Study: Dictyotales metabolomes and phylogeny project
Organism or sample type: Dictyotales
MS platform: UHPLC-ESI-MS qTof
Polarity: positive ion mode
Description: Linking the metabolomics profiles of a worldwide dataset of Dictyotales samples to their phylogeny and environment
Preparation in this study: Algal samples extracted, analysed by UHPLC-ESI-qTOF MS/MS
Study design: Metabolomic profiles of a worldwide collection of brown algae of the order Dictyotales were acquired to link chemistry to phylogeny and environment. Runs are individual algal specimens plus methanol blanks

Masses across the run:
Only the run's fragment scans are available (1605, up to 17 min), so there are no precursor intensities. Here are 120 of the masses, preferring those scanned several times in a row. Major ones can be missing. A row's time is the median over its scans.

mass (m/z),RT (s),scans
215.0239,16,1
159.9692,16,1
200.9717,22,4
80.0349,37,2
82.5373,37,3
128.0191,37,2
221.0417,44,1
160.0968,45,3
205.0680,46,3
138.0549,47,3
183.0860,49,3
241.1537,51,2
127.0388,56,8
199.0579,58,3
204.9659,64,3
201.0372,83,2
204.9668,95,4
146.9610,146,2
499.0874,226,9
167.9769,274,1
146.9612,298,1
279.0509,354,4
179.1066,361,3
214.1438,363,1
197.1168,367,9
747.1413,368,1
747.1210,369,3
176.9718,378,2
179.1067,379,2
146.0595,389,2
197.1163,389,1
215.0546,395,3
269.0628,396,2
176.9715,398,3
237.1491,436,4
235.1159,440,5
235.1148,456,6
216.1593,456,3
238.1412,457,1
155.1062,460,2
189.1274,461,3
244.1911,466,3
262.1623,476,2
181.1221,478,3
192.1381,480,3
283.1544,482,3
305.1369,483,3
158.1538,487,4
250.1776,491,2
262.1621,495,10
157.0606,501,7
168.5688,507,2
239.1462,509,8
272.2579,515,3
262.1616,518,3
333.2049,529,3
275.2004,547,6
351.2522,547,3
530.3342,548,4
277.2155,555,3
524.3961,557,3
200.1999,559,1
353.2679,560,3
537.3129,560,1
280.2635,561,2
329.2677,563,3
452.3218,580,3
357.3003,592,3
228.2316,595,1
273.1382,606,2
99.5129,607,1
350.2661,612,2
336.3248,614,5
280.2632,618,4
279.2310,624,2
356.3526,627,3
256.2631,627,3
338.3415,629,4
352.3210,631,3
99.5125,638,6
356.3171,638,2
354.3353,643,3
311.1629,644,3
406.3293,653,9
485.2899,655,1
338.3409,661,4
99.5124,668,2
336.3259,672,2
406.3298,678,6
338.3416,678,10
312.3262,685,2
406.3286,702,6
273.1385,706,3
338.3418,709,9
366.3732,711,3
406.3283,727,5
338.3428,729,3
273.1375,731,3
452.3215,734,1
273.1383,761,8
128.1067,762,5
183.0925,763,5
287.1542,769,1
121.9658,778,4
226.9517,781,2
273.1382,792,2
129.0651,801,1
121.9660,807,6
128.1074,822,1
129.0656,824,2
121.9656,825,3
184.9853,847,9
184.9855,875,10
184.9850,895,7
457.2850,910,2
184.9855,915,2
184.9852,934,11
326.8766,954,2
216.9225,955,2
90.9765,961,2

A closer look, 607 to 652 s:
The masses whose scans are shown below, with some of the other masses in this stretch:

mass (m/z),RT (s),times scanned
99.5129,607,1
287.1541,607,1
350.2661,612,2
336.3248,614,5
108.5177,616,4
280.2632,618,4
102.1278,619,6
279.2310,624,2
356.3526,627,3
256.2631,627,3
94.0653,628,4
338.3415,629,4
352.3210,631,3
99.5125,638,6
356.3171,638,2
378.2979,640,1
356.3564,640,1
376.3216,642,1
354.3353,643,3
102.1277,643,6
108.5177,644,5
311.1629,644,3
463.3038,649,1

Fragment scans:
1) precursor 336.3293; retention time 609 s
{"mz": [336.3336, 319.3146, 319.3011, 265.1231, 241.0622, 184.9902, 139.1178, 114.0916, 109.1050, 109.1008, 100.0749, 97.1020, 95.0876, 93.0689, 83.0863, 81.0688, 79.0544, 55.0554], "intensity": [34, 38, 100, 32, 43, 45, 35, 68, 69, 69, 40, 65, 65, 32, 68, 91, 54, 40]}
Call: By mass alone: 114.0916 C6H12NO+, 109.1008 C8H13+, 97.1020 C7H13+, 93.0689 C7H9+, 83.0863 C6H11+, 79.0544 C6H7+.

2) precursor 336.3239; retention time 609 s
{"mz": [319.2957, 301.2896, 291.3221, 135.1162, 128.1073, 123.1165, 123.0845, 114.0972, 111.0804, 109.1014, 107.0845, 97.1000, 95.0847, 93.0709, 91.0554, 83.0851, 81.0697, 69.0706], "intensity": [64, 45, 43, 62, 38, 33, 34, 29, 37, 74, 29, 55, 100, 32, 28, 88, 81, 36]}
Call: Tentative composition C22H42NO+. A better scan would help confirm this.

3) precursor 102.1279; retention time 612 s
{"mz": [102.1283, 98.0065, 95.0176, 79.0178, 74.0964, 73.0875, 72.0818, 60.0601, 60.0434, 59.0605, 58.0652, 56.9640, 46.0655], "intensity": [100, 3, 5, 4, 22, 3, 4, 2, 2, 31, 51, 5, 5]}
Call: [M+H]+ of C6H15N; best candidate, uncertain: Triethylamine, CCN(CC)CC. Class: Organonitrogen compounds. A better scan would help confirm this.
Candidates for C6H15N [M+H]+, with the chance of each: Triethylamine, CCN(CC)CC 0.61; something else 0.39
Fragment ions: 46.0655 C2H8N+ (loss of C4H8); 58.0652 C3H8N+ (loss of C3H8); 72.0818 C4H10N+ (loss of C2H6); 74.0964 C4H12N+ (loss of C2H4); 102.1283 precursor

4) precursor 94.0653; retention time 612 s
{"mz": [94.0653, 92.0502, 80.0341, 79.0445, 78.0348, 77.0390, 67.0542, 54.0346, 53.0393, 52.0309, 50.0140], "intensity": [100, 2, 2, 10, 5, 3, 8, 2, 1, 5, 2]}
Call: C6H8N+; most likely C6H7N as [M+H]+. No structure assigned.
Candidates, with the chance of each: 2-Methylpyridine, Cc1ccccn1 as [M+H]+ 0.12; N-Methylpyridinium, C[n+]1ccccc1 as [M]+ 0.12; 4-Methylpyridine, Cc1ccncc1 as [M+H]+ 0.06; 3-Methylpyridine, Cc1cccnc1 as [M+H]+ 0.05; something else 0.65
Fragment ions: 53.0393 C4H5+ (loss of C2H3N); 54.0346 C3H4N+ (loss of C3H4); 67.0542 C5H7+ (loss of HCN); 77.0390 C6H5+ (loss of NH3); 78.0348 C5H4N+ (loss of CH4); 94.0653 precursor

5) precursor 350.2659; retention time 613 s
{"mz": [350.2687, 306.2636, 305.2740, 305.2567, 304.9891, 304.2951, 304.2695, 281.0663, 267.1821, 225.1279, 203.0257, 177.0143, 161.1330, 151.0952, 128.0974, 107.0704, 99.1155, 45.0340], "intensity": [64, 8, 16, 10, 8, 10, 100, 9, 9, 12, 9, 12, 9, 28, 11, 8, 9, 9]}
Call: Composition C19H37NNaO3+; not identified further. Another ion of the same compound would help confirm this. Much of the strong signal is not assigned to this ion.

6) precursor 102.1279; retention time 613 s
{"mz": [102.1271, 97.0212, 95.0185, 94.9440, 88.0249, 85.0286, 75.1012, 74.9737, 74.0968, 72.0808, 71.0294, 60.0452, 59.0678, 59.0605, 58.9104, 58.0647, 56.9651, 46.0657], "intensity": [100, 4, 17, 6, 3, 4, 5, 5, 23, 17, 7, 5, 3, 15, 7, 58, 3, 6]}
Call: Neutral losses: C2H4 to 74.0968, C4H8 to 46.0657. By mass alone: 74.0968 C4H12N+, 72.0808 C4H10N+, 58.0647 C3H8N+, 46.0657 C2H8N+. Candidate ion formulas, none certain: C6H16N+, score 0.33.

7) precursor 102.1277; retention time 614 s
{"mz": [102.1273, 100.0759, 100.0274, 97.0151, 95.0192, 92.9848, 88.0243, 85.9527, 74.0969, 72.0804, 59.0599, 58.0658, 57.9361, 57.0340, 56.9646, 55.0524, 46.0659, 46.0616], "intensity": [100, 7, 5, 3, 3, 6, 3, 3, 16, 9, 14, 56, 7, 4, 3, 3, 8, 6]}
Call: C6H16N+; most likely C6H15N as [M+H]+. No structure assigned. Class: Organonitrogen compounds. A better scan would help confirm this.
Candidates for C6H15N [M+H]+, with the chance of each: Triethylamine, CCN(CC)CC 0.32; hexylamine, CCCCCCN 0.30; N,N-dimethylbutylamine, CCCCN(C)C 0.03; something else 0.35
Fragment ions: 46.0659 C2H8N+ (loss of C4H8); 58.0658 C3H8N+ (loss of C3H8); 72.0804 C4H10N+ (loss of C2H6); 74.0969 C4H12N+ (loss of C2H4); 102.1273 precursor

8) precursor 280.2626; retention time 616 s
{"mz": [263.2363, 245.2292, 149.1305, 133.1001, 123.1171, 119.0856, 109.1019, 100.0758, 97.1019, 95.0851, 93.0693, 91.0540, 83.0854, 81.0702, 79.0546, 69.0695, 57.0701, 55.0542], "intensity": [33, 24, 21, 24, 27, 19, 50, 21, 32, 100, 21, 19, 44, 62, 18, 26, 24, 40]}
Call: A weak lead: FA 18:2 amide, C18H33NO, [M+H]+.
Fragment ions: 55.0542 C4H7+; 57.0701 C4H9+; 69.0695 C5H9+; 79.0546 C6H7+; 81.0702 C6H9+; 83.0854 C6H11+; 91.0540 C7H7+; 93.0693 C7H9+; 95.0851 C7H11+; 97.1019 C7H13+; 100.0758 C5H10NO+; 109.1019 C8H13+; 119.0856 C9H11+; 123.1171 C9H15+; 263.2363 C18H31O+ (loss of NH3)

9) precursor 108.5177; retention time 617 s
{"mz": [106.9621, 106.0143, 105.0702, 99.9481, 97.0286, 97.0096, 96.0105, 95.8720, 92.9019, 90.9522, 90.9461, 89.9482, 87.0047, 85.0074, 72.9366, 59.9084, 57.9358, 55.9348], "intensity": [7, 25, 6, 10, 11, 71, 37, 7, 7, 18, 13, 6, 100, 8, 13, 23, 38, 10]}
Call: No annotation.

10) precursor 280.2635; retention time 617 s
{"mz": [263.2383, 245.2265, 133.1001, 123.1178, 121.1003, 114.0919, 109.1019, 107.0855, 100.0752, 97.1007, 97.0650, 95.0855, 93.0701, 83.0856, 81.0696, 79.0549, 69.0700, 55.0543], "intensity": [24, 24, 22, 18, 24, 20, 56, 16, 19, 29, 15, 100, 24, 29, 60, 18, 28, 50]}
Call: A weak lead: FA 18:2 amide, C18H33NO, [M+H]+.
Fragment ions: 55.0543 C4H7+; 69.0700 C5H9+; 79.0549 C6H7+; 81.0696 C6H9+; 83.0856 C6H11+; 93.0701 C7H9+; 95.0855 C7H11+; 97.0650 C6H9O+; 97.1007 C7H13+; 100.0752 C5H10NO+; 107.0855 C8H11+; 109.1019 C8H13+; 114.0919 C6H12NO+; 121.1003 C9H13+; 123.1178 C9H15+; 245.2265 C18H29+ (loss of H2O + NH3); 263.2383 C18H31O+ (loss of NH3)

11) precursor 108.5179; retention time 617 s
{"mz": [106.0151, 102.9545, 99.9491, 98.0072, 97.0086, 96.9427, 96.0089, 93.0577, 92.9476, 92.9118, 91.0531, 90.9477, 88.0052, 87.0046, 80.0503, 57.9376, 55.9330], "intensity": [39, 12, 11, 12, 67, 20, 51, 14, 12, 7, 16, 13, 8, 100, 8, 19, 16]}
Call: Unassigned.

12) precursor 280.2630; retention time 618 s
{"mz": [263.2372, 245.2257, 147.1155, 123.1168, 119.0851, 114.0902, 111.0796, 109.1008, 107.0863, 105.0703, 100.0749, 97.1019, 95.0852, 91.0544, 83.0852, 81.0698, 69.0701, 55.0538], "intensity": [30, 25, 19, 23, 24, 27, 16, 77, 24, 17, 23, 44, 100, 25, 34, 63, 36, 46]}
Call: A weak lead: FA 18:2 amide, C18H33NO, [M+H]+.
Fragment ions: 55.0538 C4H7+; 69.0701 C5H9+; 81.0698 C6H9+; 83.0852 C6H11+; 91.0544 C7H7+; 95.0852 C7H11+; 97.1019 C7H13+; 100.0749 C5H10NO+; 105.0703 C8H9+; 107.0863 C8H11+; 109.1008 C8H13+; 111.0796 C7H11O+; 119.0851 C9H11+; 123.1168 C9H15+; 245.2257 C18H29+ (loss of H2O + NH3); 263.2372 C18H31O+ (loss of NH3)

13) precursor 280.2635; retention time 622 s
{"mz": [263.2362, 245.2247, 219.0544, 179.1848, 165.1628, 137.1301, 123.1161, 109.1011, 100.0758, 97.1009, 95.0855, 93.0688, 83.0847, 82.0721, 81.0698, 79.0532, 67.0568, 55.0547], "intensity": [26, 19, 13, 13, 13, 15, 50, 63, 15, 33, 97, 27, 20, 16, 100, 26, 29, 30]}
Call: A weak lead: FA 18:2 amide, C18H33NO, [M+H]+.
Fragment ions: 55.0547 C4H7+; 79.0532 C6H7+; 81.0698 C6H9+; 83.0847 C6H11+; 95.0855 C7H11+; 97.1009 C7H13+; 100.0758 C5H10NO+; 109.1011 C8H13+; 123.1161 C9H15+; 165.1628 C12H21+; 263.2362 C18H31O+ (loss of NH3)

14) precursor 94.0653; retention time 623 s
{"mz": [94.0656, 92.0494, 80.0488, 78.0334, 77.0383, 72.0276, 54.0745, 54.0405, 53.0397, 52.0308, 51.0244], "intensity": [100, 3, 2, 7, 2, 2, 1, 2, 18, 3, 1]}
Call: Composition C6H8N+; not identified further. A better scan would help confirm this.

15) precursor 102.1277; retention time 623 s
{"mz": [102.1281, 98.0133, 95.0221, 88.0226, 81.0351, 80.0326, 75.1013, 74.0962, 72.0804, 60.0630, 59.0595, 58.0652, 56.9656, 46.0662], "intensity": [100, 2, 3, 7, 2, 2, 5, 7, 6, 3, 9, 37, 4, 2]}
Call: [M+H]+ of C6H15N; best candidate, uncertain: Triethylamine, CCN(CC)CC. Class: Organonitrogen compounds. A better scan would help confirm this.
Candidates for C6H15N [M+H]+, with the chance of each: Triethylamine, CCN(CC)CC 0.63; something else 0.37
Fragment ions: 58.0652 C3H8N+ (loss of C3H8); 72.0804 C4H10N+ (loss of C2H6); 74.0962 C4H12N+ (loss of C2H4); 102.1281 precursor

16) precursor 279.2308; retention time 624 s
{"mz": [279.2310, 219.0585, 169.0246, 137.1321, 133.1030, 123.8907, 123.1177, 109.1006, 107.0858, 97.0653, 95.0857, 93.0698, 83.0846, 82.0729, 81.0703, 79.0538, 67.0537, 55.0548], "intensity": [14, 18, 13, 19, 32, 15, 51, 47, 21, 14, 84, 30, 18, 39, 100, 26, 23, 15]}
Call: Composition C18H31O2+; not identified further. Class: Fatty Acyls.
Fragment ions: 55.0548 C4H7+; 67.0537 C5H7+; 79.0538 C6H7+; 81.0703 C6H9+; 83.0846 C6H11+; 93.0698 C7H9+; 95.0857 C7H11+; 97.0653 C6H9O+; 107.0858 C8H11+; 109.1006 C8H13+; 123.1177 C9H15+; 137.1321 C10H17+; 279.2310 precursor

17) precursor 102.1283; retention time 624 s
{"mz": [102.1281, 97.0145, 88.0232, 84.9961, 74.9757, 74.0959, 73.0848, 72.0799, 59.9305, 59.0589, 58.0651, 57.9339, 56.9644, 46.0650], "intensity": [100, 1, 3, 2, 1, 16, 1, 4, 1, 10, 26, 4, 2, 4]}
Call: Neutral losses: C4H8 to 46.0650. By mass alone: 74.0959 C4H12N+, 72.0799 C4H10N+, 58.0651 C3H8N+, 46.0650 C2H8N+.

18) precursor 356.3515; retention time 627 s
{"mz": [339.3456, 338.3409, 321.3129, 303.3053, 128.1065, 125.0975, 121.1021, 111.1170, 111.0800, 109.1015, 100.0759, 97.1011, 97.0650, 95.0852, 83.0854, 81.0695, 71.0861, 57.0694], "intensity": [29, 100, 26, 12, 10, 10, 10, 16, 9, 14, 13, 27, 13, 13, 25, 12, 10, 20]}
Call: Composition C22H46NO2+; not identified further. Class: Fatty Acyls.
Fragment ions: 57.0694 C4H9+; 71.0861 C5H11+; 81.0695 C6H9+; 83.0854 C6H11+; 95.0852 C7H11+; 97.0650 C6H9O+; 97.1011 C7H13+; 100.0759 C5H10NO+; 109.1015 C8H13+; 111.0800 C7H11O+; 111.1170 C8H15+; 121.1021 C9H13+; 128.1065 C7H14NO+; 303.3053 C22H39+ (loss of 2 H2O + NH3); 338.3409 C22H44NO+ (loss of H2O)

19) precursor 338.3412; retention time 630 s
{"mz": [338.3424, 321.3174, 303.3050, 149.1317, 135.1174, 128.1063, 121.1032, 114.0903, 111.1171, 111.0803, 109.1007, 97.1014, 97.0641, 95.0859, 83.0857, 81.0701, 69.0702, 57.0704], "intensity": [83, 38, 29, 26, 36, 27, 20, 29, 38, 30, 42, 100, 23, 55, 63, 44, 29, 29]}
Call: Composition C22H44NO+; not identified further.
Fragment ions: 57.0704 C4H9+; 69.0702 C5H9+; 81.0701 C6H9+; 83.0857 C6H11+; 95.0859 C7H11+; 97.0641 C6H9O+; 97.1014 C7H13+; 109.1007 C8H13+; 111.0803 C7H11O+; 111.1171 C8H15+; 128.1063 C7H14NO+; 135.1174 C10H15+; 149.1317 C11H17+; 303.3050 C22H39+ (loss of H2O + NH3); 338.3424 precursor

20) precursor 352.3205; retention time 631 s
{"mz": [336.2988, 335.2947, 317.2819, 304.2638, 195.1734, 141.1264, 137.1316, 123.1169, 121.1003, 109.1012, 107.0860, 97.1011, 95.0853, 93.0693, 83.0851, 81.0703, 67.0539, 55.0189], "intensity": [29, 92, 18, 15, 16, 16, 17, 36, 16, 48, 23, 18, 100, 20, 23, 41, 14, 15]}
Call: A weak lead: FA 22:3, C22H38O2, [M+NH4]+.
Fragment ions: 67.0539 C5H7+; 81.0703 C6H9+; 83.0851 C6H11+; 93.0693 C7H9+; 95.0853 C7H11+; 97.1011 C7H13+; 107.0860 C8H11+; 109.1012 C8H13+; 121.1003 C9H13+; 123.1169 C9H15+; 137.1316 C10H17+; 141.1264 C9H17O+; 195.1734 C13H23O+; 304.2638 C20H34NO+; 335.2947 C22H39O2+ (loss of NH3)

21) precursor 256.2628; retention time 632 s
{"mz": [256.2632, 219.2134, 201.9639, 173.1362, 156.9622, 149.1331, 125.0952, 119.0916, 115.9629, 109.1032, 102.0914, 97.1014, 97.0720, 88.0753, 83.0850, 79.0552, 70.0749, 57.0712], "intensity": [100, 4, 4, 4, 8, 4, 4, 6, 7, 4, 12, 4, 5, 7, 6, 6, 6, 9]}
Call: C16H34NO+; most likely C16H33NO as [M+H]+. No structure assigned.

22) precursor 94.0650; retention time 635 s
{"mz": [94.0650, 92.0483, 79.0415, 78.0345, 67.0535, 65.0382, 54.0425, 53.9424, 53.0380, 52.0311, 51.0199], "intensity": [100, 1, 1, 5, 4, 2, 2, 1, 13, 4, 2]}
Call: Composition C6H8N+; not identified further. Class: Pyridines and derivatives.
Fragment ions: 53.0380 C4H5+ (loss of C2H3N); 65.0382 C5H5+ (loss of CH3N); 67.0535 C5H7+ (loss of HCN); 78.0345 C5H4N+ (loss of CH4); 94.0650 precursor

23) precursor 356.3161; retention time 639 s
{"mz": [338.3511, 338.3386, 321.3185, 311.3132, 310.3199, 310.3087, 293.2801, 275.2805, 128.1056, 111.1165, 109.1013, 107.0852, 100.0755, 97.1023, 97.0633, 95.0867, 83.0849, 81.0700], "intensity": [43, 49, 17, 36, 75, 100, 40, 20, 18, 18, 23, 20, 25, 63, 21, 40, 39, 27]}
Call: Composition C21H42NO3+; not identified further. A better scan would help confirm this.

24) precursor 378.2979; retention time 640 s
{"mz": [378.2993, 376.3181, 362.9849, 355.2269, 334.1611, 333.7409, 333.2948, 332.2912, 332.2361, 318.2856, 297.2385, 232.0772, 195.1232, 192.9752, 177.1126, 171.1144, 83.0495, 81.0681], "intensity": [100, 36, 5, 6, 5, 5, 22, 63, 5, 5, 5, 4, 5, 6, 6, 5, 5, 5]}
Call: Composition C23H40NO3+; not identified further. A better scan would help confirm this.

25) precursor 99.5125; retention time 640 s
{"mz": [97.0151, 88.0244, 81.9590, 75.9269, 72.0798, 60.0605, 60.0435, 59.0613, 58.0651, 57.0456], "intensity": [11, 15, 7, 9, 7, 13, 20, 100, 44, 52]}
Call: No annotation.

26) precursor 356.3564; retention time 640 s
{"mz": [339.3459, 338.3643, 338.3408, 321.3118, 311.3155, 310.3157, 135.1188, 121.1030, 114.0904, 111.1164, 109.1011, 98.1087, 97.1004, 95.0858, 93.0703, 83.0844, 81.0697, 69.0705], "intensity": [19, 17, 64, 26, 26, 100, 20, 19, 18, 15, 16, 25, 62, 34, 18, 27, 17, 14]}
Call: Neutral losses: C2H6O to 310.3157. By mass alone: 111.1164 C8H15+, 109.1011 C8H13+, 97.1004 C7H13+, 95.0858 C7H11+, 93.0703 C7H9+, 81.0697 C6H9+, 69.0705 C5H9+.

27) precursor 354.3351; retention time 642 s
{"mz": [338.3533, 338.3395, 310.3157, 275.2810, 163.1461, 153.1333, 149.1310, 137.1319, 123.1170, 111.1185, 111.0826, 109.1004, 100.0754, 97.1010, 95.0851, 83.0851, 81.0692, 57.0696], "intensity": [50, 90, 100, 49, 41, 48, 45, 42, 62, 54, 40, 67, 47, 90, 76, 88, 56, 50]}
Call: Tentative composition C22H44NO2+.

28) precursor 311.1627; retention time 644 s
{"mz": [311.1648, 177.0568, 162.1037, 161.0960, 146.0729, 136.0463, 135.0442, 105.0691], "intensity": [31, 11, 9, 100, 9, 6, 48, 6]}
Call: [M+H]+ of C20H22O3. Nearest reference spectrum Avobenzone, COc1ccc(C(=O)CC(=O)c2ccc(C(C)(C)C)cc2)cc1; the fit is partial, so an isomer is as likely.
Fragment ions: 105.0691 C8H9+; 135.0442 C8H7O2+; 161.0960 C11H13O+; 311.1648 precursor

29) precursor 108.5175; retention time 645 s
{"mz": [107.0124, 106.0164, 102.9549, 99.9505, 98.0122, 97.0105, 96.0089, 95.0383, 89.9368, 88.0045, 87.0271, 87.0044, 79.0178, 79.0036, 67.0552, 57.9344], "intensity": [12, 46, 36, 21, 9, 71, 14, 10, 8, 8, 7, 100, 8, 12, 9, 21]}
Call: No confident match or formula.

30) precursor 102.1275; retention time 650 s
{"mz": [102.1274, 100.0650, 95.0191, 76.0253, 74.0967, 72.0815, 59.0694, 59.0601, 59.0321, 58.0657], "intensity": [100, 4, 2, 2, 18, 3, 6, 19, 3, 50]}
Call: [M+H]+ of C6H15N; best candidate, uncertain: Triethylamine, CCN(CC)CC. Class: Organonitrogen compounds. A better scan would help confirm this.
Candidates for C6H15N [M+H]+, with the chance of each: Triethylamine, CCN(CC)CC 0.63; something else 0.37
Fragment ions: 58.0657 C3H8N+ (loss of C3H8); 72.0815 C4H10N+ (loss of C2H6); 74.0967 C4H12N+ (loss of C2H4); 102.1274 precursor

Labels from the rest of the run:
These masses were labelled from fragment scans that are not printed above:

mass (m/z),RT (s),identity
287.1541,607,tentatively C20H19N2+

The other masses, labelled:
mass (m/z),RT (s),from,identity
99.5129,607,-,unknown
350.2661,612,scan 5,probably C19H37NNaO3+ (the spectrum may be mixed)
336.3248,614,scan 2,tentatively C22H42NO+
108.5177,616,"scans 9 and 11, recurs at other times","unknown (perhaps background, or a peak's tail)"
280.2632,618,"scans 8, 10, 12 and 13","tentatively FA 18:2 amide, C18H33NO [M+H]+"
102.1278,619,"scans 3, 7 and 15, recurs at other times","tentatively Triethylamine, C6H15N [M+H]+, usually a lab contaminant (perhaps background, or a peak's tail)"
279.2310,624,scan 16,C18H31O2+
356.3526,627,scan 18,C22H46NO2+
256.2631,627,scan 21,probably C16H33NO [M+H]+
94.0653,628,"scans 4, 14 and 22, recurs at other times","probably C6H7N [M+H]+ (perhaps background, or a peak's tail)"
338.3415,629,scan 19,C22H44NO+
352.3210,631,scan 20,"tentatively FA 22:3, C22H38O2 [M+NH4]+"
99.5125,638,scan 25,unknown
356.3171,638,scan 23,probably C21H42NO3+
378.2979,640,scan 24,probably C23H40NO3+
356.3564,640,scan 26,unknown
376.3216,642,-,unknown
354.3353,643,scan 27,tentatively C22H44NO2+
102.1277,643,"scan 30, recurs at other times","tentatively Triethylamine, C6H15N [M+H]+, usually a lab contaminant (perhaps background, or a peak's tail)"
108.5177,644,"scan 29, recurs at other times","unknown (perhaps background, or a peak's tail)"
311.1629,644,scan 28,"tentatively Avobenzone or an isomer, C20H22O3 [M+H]+"
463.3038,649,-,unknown